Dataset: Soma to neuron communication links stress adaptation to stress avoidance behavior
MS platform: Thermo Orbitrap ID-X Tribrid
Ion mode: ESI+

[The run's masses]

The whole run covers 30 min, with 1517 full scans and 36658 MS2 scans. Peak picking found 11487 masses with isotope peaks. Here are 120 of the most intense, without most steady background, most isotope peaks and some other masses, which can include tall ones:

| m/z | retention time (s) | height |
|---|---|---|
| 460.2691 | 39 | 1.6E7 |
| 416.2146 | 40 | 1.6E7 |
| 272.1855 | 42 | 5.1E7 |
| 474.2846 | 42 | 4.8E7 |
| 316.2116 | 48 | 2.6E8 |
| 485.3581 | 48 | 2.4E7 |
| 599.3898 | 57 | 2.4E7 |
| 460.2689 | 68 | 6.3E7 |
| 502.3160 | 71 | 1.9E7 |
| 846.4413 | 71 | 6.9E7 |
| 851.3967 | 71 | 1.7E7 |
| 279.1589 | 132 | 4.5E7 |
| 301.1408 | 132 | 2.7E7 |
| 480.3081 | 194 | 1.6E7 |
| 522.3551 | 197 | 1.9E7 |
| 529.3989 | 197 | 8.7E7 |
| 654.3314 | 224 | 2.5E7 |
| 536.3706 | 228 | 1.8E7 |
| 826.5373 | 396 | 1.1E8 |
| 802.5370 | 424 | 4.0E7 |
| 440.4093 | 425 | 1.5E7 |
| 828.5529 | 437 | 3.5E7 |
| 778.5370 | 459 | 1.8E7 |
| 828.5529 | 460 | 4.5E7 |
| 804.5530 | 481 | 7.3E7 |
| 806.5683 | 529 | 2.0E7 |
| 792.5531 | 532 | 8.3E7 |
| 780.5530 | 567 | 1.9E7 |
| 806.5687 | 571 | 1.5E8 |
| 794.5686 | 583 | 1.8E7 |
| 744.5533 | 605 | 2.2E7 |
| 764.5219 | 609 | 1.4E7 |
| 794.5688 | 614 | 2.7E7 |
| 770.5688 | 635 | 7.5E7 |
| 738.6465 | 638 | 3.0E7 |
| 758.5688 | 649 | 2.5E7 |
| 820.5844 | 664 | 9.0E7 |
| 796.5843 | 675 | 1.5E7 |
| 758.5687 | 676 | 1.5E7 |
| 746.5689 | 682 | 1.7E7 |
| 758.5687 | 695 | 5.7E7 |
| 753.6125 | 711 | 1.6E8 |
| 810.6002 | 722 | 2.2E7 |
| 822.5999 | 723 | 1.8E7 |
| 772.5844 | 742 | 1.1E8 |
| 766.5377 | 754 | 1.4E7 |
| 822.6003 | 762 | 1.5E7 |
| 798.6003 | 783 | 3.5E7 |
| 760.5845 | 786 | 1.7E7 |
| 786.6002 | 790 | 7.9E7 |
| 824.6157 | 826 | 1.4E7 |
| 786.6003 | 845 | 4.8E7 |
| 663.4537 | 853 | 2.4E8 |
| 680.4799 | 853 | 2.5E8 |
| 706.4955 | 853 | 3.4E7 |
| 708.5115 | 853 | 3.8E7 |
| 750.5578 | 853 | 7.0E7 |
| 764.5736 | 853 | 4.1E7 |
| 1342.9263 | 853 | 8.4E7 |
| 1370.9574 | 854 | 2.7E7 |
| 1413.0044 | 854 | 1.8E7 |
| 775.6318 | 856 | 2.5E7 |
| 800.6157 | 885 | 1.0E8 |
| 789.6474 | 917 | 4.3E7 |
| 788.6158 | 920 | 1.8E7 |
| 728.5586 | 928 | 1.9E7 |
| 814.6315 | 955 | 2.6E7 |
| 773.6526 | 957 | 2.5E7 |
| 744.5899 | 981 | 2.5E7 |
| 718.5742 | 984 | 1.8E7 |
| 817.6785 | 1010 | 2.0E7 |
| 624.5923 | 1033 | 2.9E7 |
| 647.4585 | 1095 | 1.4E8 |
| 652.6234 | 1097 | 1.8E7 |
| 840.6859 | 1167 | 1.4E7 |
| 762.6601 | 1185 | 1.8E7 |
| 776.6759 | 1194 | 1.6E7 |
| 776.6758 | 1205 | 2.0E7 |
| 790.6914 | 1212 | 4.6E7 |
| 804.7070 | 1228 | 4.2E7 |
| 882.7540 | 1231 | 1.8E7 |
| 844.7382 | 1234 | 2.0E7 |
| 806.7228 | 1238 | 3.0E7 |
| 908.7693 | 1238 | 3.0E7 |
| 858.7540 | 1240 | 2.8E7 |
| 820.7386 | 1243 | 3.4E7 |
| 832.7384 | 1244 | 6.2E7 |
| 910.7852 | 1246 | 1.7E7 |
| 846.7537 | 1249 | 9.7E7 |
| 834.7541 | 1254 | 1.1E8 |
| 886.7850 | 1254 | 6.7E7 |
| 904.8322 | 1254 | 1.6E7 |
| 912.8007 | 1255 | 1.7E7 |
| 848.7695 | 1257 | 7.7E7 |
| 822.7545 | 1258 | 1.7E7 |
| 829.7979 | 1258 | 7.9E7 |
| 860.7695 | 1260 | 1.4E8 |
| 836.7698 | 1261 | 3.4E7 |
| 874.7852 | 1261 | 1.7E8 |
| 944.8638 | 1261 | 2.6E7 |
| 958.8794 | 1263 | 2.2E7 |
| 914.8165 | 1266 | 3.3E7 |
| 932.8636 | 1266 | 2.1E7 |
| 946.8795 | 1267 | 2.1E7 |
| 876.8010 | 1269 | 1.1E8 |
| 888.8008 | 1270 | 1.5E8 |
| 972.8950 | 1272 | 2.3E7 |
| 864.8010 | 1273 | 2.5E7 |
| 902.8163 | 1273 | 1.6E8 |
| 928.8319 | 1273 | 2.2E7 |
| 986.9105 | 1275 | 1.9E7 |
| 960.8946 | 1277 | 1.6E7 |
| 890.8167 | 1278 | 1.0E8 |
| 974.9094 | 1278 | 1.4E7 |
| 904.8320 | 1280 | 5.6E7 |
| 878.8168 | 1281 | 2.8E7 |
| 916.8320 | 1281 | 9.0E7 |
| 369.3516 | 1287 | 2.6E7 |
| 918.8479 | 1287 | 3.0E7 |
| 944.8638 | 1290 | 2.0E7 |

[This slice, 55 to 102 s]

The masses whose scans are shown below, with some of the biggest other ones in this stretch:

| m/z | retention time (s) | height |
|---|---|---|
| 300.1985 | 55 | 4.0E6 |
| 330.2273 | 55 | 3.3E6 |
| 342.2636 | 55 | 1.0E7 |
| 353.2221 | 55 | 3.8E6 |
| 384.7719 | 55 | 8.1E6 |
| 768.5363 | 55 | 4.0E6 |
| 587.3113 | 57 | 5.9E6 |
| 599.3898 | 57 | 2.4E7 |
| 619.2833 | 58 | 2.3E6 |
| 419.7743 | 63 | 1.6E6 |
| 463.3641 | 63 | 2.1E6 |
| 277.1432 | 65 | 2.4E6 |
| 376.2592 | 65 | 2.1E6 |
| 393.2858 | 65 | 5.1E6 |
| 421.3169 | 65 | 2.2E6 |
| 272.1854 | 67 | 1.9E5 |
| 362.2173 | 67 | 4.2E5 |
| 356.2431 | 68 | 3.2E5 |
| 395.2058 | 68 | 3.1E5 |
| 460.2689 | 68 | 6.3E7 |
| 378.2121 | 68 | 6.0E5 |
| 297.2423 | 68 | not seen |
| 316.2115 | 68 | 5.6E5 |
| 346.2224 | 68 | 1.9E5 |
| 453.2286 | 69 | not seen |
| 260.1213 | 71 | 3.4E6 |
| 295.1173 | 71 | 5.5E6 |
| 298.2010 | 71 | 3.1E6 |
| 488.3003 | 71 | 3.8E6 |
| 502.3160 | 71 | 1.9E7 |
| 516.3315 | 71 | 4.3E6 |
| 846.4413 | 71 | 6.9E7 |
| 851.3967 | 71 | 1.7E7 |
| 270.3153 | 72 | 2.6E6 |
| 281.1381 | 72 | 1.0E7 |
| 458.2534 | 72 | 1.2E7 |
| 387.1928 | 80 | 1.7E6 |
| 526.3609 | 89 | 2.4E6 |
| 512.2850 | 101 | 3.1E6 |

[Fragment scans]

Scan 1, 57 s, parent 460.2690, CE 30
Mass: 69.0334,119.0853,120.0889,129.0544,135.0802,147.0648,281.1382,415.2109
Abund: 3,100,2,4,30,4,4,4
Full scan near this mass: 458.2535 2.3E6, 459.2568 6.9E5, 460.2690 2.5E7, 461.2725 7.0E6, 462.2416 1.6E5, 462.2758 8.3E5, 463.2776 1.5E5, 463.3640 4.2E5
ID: The ion is best explained as C26H38NO6+.
Peak assignments:
m/z 119.0853 C9H11+
m/z 129.0544 C6H9O3+
m/z 135.0802 C9H11O+
m/z 415.2109 C24H31O6+ (loss of C2H7N)

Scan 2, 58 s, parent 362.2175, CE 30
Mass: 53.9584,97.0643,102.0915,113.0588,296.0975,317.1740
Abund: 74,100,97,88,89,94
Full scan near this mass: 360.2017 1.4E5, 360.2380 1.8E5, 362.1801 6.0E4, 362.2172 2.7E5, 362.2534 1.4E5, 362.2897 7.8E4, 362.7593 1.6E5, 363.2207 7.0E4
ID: Tentative composition C17H32NO7+. This scan alone may not settle the call. The spectrum may be mixed.
Peak assignments:
m/z 97.0643 C6H9O+
m/z 102.0915 C5H12NO+
m/z 113.0588 C6H9O2+

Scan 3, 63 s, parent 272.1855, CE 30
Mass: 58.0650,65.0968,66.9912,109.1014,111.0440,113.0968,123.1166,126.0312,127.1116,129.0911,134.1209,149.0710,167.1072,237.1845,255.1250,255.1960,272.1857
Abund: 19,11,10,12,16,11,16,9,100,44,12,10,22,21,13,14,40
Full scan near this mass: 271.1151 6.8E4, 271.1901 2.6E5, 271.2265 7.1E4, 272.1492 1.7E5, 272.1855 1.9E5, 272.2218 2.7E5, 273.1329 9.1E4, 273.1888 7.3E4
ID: Fragments with one fitting formula: 129.0911 C7H13O2+, 127.1116 C8H15O+, 123.1166 C9H15+, 111.0440 C6H7O2+, 109.1014 C8H13+, 58.0650 C3H8N+. The spectrum may be mixed.

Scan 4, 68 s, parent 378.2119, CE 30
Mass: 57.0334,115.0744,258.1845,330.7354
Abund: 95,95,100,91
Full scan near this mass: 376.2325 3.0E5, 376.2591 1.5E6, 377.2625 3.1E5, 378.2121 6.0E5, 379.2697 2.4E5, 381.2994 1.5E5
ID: Tentative composition C17H32NO8+. This scan alone may not settle the call.

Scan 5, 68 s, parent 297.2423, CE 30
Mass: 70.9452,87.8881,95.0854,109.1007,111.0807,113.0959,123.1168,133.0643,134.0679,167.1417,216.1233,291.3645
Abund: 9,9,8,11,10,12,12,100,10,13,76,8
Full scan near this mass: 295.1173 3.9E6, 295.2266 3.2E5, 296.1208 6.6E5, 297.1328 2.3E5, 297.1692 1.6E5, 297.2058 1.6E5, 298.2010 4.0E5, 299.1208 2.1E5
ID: The ion is C18H33O3+.
Peak assignments:
m/z 95.0854 C7H11+
m/z 109.1007 C8H13+ (loss of C10H20O3)
m/z 111.0807 C7H11O+ (loss of C11H22O2)
m/z 113.0959 C7H13O+ (loss of C11H20O2)
m/z 123.1168 C9H15+ (loss of C9H18O3)
m/z 133.0643 C9H9O+

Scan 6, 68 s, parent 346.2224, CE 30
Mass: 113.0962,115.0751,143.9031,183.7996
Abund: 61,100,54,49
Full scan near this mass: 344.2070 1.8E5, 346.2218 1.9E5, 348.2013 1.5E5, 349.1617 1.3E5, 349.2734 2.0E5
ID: Tentative composition C17H32NO6+.
Peak assignments:
m/z 113.0962 C7H13O+
m/z 115.0751 C6H11O2+

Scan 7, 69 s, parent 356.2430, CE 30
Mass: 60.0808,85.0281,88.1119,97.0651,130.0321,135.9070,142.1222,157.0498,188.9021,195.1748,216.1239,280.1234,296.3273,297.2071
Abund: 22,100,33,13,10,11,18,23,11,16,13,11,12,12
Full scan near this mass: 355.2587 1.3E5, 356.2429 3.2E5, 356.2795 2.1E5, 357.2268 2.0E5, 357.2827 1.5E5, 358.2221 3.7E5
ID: CAR 12:2;O, C19H33NO5, [M+H]+; acylcarnitine by its class-specific fragments.
Peak assignments:
m/z 60.0808 C3H10N+
m/z 85.0281 C4H5O2+
m/z 88.1119 C5H14N+
m/z 97.0651 C6H9O+
m/z 142.1222 C8H16NO+
m/z 157.0498 C7H9O4+ (loss of C12H25NO)
m/z 195.1748 C13H23O+ (loss of C6H11NO4)

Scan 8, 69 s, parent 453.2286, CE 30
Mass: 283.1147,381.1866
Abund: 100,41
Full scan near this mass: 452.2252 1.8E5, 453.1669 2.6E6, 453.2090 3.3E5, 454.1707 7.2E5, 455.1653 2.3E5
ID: Tentative composition C21H35NNaO8+. What was isolated is the M+1 isotope of that ion.

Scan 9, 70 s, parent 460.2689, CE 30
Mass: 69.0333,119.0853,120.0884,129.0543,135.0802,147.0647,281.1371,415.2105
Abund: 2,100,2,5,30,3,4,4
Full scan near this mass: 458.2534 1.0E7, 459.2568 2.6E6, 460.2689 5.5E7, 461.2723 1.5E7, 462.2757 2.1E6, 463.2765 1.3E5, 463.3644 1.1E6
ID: Level 4: C26H38NO6+.
Peak assignments:
m/z 119.0853 C9H11+
m/z 129.0543 C6H9O3+
m/z 135.0802 C9H11O+

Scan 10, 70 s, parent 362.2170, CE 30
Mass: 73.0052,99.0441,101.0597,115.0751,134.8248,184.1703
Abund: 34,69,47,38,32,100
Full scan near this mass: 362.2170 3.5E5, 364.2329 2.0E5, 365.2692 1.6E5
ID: Tentative composition C17H32NO7+. This scan alone may not settle the call.

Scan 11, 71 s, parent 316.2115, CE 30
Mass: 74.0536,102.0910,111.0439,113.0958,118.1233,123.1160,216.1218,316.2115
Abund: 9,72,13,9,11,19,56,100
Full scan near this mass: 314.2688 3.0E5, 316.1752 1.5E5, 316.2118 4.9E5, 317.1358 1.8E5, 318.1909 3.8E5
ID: [M+H]+ of C16H29NO5; best candidate, uncertain: COC(=O)CCC(=O)OCCN1C(C)(C)CC(O)CC1(C)C.
Chance of each structure for C16H29NO5 [M+H]+:
COC(=O)CCC(=O)OCCN1C(C)(C)CC(O)CC1(C)C 60%
none of these 40%
Peak assignments:
m/z 102.0910 C5H12NO+
m/z 111.0439 C6H7O2+
m/z 113.0958 C7H13O+
m/z 118.1233 C6H16NO+ (loss of C10H14O4)
m/z 123.1160 C9H15+ (loss of C7H15NO5)
m/z 216.1218 C10H18NO4+ (loss of C6H12O)
m/z 316.2115 C16H30NO5+ precursor

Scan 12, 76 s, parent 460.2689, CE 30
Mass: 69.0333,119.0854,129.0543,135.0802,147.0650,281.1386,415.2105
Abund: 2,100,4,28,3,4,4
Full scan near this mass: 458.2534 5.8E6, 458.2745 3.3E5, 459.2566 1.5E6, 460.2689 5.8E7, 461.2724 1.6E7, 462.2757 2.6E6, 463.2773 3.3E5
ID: Precursor ion composition C26H38NO6+; no structure assigned.
Peak assignments:
m/z 119.0854 C9H11+
m/z 129.0543 C6H9O3+
m/z 135.0802 C9H11O+

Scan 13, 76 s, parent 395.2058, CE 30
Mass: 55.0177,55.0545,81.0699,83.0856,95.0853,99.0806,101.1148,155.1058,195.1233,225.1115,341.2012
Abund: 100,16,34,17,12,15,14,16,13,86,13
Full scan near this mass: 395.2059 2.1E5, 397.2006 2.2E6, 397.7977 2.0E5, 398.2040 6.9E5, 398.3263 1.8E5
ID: Tentative composition C21H31O7+.
Peak assignments:
m/z 55.0177 C3H3O+
m/z 55.0545 C4H7+
m/z 81.0699 C6H9+
m/z 83.0856 C6H11+
m/z 95.0853 C7H11+
m/z 99.0806 C6H11O+
m/z 155.1058 C9H15O2+
m/z 195.1233 C8H19O5+
m/z 225.1115 C12H17O4+ (loss of C9H14O3)

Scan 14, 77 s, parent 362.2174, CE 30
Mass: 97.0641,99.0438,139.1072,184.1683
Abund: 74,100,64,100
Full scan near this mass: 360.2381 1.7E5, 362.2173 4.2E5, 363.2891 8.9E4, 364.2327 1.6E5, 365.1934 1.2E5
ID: Tentative composition C17H32NO7+. This scan alone may not settle the call.
Peak assignments:
m/z 97.0641 C6H9O+
m/z 99.0438 C5H7O2+
m/z 184.1683 C11H22NO+ (loss of C6H10O6)

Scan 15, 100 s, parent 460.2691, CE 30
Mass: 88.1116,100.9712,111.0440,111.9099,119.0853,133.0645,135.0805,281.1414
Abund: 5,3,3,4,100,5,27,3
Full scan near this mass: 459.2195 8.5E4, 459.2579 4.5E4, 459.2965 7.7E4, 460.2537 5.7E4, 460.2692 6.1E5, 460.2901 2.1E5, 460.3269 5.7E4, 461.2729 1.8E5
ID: Tentative composition C26H38NO6+. This scan alone may not settle the call.
Peak assignments:
m/z 88.1116 C5H14N+
m/z 119.0853 C9H11+
m/z 133.0645 C9H9O+
m/z 135.0805 C9H11O+

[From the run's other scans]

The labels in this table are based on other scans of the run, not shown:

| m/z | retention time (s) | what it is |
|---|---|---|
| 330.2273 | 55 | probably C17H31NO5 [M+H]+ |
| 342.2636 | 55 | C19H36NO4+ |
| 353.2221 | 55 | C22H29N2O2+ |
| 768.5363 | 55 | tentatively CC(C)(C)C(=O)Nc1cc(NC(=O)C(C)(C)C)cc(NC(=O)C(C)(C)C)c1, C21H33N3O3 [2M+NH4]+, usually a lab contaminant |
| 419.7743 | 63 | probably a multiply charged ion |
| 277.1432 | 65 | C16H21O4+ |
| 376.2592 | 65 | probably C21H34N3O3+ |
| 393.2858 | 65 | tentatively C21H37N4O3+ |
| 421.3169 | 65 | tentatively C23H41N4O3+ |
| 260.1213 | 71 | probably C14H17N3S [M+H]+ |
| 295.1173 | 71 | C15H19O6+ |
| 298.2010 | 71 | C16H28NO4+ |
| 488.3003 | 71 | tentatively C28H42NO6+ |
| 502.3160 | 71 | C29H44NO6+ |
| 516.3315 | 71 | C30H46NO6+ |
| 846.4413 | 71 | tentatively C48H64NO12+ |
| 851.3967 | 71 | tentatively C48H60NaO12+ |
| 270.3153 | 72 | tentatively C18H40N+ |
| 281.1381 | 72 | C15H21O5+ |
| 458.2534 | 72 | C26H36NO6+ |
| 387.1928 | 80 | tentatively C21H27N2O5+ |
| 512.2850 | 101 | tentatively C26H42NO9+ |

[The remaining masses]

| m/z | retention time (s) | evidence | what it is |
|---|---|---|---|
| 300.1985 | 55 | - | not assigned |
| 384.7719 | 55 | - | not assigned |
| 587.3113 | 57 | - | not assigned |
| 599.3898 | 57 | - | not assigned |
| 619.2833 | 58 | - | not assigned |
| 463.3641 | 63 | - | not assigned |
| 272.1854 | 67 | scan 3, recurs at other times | not assigned (perhaps background, or a peak's tail) |
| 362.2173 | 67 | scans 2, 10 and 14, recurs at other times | tentatively C17H32NO7+ (the spectrum may be mixed) (perhaps background, or a peak's tail) |
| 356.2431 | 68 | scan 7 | CAR 12:2;O, C19H33NO5 [M+H]+ |
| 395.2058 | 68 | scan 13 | tentatively C21H31O7+ |
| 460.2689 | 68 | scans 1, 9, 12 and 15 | C26H38NO6+ |
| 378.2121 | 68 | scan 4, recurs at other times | tentatively C17H32NO8+ (perhaps background, or a peak's tail) |
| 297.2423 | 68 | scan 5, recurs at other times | C18H33O3+ (not in the survey scan, so doubtful) (perhaps background, or a peak's tail) |
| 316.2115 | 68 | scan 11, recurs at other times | tentatively COC(=O)CCC(=O)OCCN1C(C)(C)CC(O)CC1(C)C, C16H29NO5 [M+H]+, usually a lab contaminant (perhaps background, or a peak's tail) |
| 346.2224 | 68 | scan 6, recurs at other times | tentatively C17H32NO6+ (perhaps background, or a peak's tail) |
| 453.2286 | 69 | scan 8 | perhaps an isotope peak of C21H35NNaO8+ (not in the survey scan, so doubtful) |
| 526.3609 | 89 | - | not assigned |